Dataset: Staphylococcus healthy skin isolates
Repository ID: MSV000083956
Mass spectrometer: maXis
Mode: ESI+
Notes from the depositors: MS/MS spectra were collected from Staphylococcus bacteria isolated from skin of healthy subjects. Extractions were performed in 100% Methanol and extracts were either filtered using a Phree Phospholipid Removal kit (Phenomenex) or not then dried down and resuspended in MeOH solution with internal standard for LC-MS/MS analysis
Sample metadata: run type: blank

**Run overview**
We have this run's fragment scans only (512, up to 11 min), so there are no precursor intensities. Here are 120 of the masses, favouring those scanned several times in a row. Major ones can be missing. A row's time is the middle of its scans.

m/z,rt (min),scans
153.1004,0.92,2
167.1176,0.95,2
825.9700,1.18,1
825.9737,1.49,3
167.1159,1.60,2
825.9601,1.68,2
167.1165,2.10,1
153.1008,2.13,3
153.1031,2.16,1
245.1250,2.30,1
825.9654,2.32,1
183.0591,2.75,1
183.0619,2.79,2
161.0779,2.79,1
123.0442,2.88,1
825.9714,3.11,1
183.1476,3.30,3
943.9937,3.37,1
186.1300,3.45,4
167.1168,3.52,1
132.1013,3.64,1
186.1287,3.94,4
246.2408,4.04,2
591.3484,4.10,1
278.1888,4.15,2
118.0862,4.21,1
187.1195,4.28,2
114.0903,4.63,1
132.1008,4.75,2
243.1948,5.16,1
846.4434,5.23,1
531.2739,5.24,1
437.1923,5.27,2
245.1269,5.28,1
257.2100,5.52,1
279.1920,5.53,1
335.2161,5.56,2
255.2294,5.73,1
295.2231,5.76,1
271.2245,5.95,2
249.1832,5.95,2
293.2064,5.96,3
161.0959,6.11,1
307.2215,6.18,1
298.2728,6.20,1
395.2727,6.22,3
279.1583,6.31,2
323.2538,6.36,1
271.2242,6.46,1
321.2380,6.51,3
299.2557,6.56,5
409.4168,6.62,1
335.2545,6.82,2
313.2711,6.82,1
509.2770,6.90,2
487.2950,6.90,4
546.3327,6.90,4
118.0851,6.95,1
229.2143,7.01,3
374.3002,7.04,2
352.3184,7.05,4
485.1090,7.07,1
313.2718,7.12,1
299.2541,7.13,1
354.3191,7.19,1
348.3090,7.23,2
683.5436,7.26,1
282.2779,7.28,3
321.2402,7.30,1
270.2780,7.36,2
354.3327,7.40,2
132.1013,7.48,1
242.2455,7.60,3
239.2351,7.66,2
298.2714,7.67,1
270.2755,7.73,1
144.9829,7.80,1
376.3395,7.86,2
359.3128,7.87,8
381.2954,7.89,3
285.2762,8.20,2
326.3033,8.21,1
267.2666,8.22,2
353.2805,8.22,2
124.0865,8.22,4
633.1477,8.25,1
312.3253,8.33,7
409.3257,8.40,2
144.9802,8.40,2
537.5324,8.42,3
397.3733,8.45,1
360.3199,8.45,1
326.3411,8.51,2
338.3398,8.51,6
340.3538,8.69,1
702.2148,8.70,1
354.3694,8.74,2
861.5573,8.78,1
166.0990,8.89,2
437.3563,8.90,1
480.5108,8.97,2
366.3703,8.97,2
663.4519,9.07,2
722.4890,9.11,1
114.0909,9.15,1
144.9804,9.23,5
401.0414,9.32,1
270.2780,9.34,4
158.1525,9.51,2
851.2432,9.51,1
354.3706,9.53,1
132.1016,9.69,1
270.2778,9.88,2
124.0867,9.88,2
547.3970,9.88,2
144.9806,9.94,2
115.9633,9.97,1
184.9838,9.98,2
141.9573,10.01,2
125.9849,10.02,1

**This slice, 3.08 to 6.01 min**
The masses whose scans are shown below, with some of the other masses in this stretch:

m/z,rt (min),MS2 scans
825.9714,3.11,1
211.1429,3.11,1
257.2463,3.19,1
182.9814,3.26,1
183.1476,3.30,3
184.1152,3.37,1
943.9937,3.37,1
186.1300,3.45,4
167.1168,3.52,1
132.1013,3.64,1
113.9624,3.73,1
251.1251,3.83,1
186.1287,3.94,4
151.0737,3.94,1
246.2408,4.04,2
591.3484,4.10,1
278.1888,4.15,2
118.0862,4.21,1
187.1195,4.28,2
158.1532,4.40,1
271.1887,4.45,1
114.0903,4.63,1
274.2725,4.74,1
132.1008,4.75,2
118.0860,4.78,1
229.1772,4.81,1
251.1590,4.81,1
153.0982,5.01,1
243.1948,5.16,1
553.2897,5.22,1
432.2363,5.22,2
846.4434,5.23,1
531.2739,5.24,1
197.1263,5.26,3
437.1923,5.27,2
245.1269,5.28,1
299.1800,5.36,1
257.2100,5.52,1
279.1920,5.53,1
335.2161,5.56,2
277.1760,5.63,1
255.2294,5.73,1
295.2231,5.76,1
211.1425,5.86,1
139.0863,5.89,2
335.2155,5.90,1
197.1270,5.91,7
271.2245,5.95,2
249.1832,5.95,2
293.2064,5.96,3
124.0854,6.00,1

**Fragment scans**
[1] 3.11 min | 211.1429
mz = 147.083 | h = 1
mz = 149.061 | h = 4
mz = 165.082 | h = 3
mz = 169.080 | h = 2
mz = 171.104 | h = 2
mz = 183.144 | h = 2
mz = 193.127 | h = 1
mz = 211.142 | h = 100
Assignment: Best ion formula, uncertain: C11H19N2O2+. A better scan would help confirm this.

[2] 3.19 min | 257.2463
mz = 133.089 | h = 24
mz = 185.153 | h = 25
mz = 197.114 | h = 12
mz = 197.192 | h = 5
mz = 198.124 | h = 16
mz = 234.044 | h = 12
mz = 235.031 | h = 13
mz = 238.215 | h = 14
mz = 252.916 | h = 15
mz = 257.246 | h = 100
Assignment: Best ion formula, uncertain: C16H33O2+.

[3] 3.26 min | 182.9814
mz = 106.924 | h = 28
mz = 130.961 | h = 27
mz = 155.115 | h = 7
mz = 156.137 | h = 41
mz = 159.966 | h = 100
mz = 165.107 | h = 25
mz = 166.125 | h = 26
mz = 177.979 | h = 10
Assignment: Likely inorganic or metal-containing ion. A better scan would help confirm this. Estimated probability 0.66.

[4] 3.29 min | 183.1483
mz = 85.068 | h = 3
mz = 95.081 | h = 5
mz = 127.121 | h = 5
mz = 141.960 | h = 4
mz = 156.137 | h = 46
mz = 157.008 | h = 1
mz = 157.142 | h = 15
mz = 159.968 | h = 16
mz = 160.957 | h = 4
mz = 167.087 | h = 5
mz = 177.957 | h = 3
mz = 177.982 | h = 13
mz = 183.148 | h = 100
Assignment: Best ion formula, uncertain: C10H19N2O+.

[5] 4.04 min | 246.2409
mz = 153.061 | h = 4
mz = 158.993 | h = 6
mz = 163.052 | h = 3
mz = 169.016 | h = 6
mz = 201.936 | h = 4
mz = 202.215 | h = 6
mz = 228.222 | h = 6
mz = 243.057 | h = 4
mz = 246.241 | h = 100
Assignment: Best ion formula, uncertain: C14H32NO2+. A better scan would help confirm this.

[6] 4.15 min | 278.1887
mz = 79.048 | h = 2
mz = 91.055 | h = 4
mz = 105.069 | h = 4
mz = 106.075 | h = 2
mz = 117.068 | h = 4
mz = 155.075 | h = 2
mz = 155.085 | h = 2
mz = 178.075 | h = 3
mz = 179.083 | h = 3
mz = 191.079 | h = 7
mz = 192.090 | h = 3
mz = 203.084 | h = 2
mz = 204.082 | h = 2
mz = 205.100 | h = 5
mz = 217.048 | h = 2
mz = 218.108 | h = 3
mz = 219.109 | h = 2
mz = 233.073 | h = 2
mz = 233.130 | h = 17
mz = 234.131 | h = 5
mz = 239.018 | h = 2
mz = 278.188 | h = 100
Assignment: The ion is C20H24N+. Estimated probability 0.98. Class: Dibenzocycloheptenes.
Peak formulas, by exact mass: 91.055: C7H7+ (C13H17N lost); 105.069: C8H9+ (C12H15N lost); 117.068: C9H9+ (C11H15N lost); 155.085: C12H11+ (C8H13N lost); 205.100: C16H13+ (C4H11N lost); 233.130: C18H17+ (C2H7N lost); 278.188: C20H24N+ (precursor)

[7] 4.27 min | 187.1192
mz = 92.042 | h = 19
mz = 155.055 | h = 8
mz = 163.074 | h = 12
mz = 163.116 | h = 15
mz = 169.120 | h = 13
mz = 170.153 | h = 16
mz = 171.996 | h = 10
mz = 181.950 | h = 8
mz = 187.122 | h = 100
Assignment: The ion is C10H16N2Na+. This ion alone may not settle the call.

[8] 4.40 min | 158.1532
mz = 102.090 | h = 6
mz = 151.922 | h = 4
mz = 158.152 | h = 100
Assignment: C9H20NO+; most likely C9H19NO as [M+H]+. No structure assigned. A better scan would help confirm this. Estimated probability 0.92.
Candidates for C9H19NO [M+H]+, with the chance of each: N-(2-methylpropyl)pentanamide, CCCCC(=O)NCC(C)C 0.05; N,N-dibutylformamide, CCCCN(C=O)CCCC 0.03; 3-methyl-N-(2-methylpropyl)butanamide, CC(C)CNC(=O)CC(C)C 0.03; other 0.89
Peak formulas, by exact mass: 102.090: C5H12NO+ (C4H8 lost); 158.152: C9H20NO+ (precursor)

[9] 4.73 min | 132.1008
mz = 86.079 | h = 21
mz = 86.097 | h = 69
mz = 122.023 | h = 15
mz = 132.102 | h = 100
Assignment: C6H14NO2+; most likely C6H13NO2 as [M+H]+. No structure assigned. Estimated probability 0.92. Class: Carboxylic acids and derivatives.
Peak formulas, by exact mass: 86.097: C5H12N+ (CH2O2 lost); 132.102: C6H14NO2+ (precursor)

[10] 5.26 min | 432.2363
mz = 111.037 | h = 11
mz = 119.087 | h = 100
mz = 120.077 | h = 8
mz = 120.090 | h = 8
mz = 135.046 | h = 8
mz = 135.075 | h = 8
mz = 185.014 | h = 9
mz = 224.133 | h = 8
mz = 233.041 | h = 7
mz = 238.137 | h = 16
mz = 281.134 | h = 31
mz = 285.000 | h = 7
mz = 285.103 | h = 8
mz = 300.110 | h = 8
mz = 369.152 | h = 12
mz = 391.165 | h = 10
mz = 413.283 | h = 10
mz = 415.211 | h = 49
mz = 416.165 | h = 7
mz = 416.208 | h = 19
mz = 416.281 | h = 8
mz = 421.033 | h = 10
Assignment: Best ion formula, uncertain: C24H34NO6+. Estimated probability 0.59.
Peak formulas, by exact mass: 119.087: C9H11+; 135.046: C8H7O2+; 415.211: C24H31O6+ (NH3 lost); 416.208: C23H30NO6+ (CH4 lost)

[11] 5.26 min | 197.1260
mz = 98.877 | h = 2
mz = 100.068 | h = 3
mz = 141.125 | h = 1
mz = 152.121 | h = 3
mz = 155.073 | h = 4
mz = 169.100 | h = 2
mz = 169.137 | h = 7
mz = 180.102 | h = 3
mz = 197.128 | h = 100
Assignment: Best ion formula, uncertain: C10H17N2O2+. A better scan would help confirm this.

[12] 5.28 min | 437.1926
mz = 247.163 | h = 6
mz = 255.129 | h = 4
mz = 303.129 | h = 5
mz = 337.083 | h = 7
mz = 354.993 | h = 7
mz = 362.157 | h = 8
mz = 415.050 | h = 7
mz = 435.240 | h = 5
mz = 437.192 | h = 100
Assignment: Best ion formula, uncertain: C24H30NaO6+. This ion alone may not settle the call.

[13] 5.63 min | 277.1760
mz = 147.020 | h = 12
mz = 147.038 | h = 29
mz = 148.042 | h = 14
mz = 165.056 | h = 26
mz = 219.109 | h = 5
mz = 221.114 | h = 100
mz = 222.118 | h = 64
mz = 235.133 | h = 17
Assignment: Best ion formula, uncertain: C15H26NaO3+.

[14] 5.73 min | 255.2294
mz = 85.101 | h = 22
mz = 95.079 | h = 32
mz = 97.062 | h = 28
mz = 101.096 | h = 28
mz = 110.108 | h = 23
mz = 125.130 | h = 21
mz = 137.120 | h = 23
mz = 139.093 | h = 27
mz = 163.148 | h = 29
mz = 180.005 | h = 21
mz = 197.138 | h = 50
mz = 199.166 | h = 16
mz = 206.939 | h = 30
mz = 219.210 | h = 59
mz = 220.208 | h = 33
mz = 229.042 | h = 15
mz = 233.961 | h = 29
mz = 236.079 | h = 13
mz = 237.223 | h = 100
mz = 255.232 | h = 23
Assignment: The ion is C16H31O2+. A better scan would help confirm this. Much of the strong signal is not assigned to this ion.

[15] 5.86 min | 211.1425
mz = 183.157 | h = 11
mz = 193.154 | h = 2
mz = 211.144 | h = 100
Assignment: The ion is C11H19N2O2+. A better scan would help confirm this.

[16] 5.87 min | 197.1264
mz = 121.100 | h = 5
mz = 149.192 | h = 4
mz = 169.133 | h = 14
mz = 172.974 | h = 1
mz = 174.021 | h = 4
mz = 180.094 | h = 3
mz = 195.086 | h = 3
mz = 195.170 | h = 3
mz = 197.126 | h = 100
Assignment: Best ion formula, uncertain: C10H17N2O2+. A better scan would help confirm this. Estimated probability 0.88.
Candidates for C10H16N2O2 [M+H]+, with the chance of each: 3,4-bis(propylamino)cyclobut-3-ene-1,2-dione, CCCNc1c(NCCC)c(=O)c1=O 0.11; other 0.89
Peak formulas, by exact mass: 121.100: C9H13+ (CH4N2O2 lost); 169.133: C9H17N2O+ (CO lost); 197.126: C10H17N2O2+ (precursor)

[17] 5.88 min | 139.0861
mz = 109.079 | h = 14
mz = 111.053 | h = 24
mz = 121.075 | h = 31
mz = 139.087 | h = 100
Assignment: C7H11N2O+; most likely C7H10N2O as [M+H]+. No structure assigned. Estimated probability 0.90.
Candidates for C7H10N2O [M+H]+, with the chance of each: 3-(2-methyl-1H-imidazol-5-yl)prop-2-en-1-ol, Cc1ncc(C=CCO)[nH]1 0.37; (4-prop-2-enyl-1H-imidazol-5-yl)methanol, C=CCc1nc[nH]c1CO 0.07; 3-cyclopropyl-4,5-dihydro-1H-pyrazole-5-carbaldehyde, O=CC1CC(C2CC2)=NN1 0.06; other 0.50
Peak formulas, by exact mass: 111.053: C5H7N2O+ (C2H4 lost); 121.075: C7H9N2+ (H2O lost); 139.087: C7H11N2O+ (precursor)

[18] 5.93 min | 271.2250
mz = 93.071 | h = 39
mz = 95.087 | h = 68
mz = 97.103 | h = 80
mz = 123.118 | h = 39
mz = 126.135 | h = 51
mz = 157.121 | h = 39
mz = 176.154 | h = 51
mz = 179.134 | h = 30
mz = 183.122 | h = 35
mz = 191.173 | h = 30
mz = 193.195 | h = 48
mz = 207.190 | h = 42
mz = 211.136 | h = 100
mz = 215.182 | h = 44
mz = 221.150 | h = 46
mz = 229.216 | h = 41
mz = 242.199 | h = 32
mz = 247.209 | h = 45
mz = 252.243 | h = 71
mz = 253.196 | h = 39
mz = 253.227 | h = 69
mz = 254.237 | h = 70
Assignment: Best ion formula, uncertain: C16H31O3+. A better scan would help confirm this.

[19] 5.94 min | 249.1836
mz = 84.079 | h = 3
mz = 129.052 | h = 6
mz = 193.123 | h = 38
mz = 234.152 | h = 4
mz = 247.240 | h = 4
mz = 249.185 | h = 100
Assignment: Best ion formula, uncertain: C16H25O2+. Estimated probability 0.71.
Peak formulas, by exact mass: 193.123: C12H17O2+ (C4H8 lost); 249.185: C16H25O2+ (precursor)

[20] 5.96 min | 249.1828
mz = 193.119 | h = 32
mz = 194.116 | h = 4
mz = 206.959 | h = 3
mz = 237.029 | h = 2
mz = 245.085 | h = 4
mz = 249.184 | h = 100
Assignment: The ion is C16H25O2+. A better scan would help confirm this.

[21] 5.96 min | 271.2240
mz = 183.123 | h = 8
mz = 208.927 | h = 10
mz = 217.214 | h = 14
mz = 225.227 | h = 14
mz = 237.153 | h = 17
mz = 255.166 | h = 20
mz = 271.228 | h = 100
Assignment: Best ion formula, uncertain: C16H31O3+. A better scan would help confirm this.

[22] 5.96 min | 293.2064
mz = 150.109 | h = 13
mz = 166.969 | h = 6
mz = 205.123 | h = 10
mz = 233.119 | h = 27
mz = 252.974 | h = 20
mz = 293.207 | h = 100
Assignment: Best ion formula, uncertain: C16H30NaO3+. This ion alone may not settle the call.

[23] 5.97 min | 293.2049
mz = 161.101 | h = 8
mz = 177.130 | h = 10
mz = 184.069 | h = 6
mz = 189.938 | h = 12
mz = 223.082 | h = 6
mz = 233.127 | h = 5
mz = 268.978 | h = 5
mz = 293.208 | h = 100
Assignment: Best ion formula, uncertain: C16H30NaO3+. This ion alone may not settle the call.

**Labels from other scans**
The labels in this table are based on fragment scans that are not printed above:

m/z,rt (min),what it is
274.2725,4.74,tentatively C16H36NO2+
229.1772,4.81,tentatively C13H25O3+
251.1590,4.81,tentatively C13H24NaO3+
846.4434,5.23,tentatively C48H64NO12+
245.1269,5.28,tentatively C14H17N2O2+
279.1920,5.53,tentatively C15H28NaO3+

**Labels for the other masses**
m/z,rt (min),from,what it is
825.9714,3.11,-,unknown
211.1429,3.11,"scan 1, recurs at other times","tentatively C11H19N2O2+ (perhaps background, or a peak's tail)"
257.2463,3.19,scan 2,tentatively C16H33O2+
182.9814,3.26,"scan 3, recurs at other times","probably an inorganic or metal-containing ion (perhaps background, or a peak's tail)"
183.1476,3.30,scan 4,tentatively C10H19N2O+
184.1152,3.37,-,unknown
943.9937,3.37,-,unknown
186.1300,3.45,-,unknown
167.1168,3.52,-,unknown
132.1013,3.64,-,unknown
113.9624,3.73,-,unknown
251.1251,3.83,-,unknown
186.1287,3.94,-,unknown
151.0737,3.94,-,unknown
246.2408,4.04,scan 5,tentatively C14H32NO2+
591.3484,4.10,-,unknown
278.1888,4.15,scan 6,C20H24N+
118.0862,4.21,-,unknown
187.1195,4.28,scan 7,probably C10H16N2Na+
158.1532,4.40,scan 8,probably C9H19NO [M+H]+
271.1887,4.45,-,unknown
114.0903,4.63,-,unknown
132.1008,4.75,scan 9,probably C6H13NO2 [M+H]+
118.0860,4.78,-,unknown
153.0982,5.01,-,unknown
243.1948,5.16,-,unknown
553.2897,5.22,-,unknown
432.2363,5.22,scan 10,tentatively C24H34NO6+
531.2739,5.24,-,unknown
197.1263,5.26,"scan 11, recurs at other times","tentatively C10H17N2O2+ (perhaps background, or a peak's tail)"
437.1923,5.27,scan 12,tentatively C24H30NaO6+
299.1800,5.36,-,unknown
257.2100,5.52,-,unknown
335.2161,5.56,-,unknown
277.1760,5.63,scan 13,tentatively C15H26NaO3+
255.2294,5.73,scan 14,probably C16H31O2+ (the spectrum may be mixed)
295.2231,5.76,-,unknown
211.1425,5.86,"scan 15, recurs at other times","probably C11H19N2O2+ (perhaps background, or a peak's tail)"
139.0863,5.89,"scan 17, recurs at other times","probably C7H10N2O [M+H]+ (perhaps background, or a peak's tail)"
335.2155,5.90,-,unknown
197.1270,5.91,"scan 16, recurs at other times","tentatively C10H17N2O2+ (perhaps background, or a peak's tail)"
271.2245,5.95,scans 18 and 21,tentatively C16H31O3+
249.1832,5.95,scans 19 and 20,tentatively C16H25O2+
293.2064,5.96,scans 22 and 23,tentatively C16H30NaO3+
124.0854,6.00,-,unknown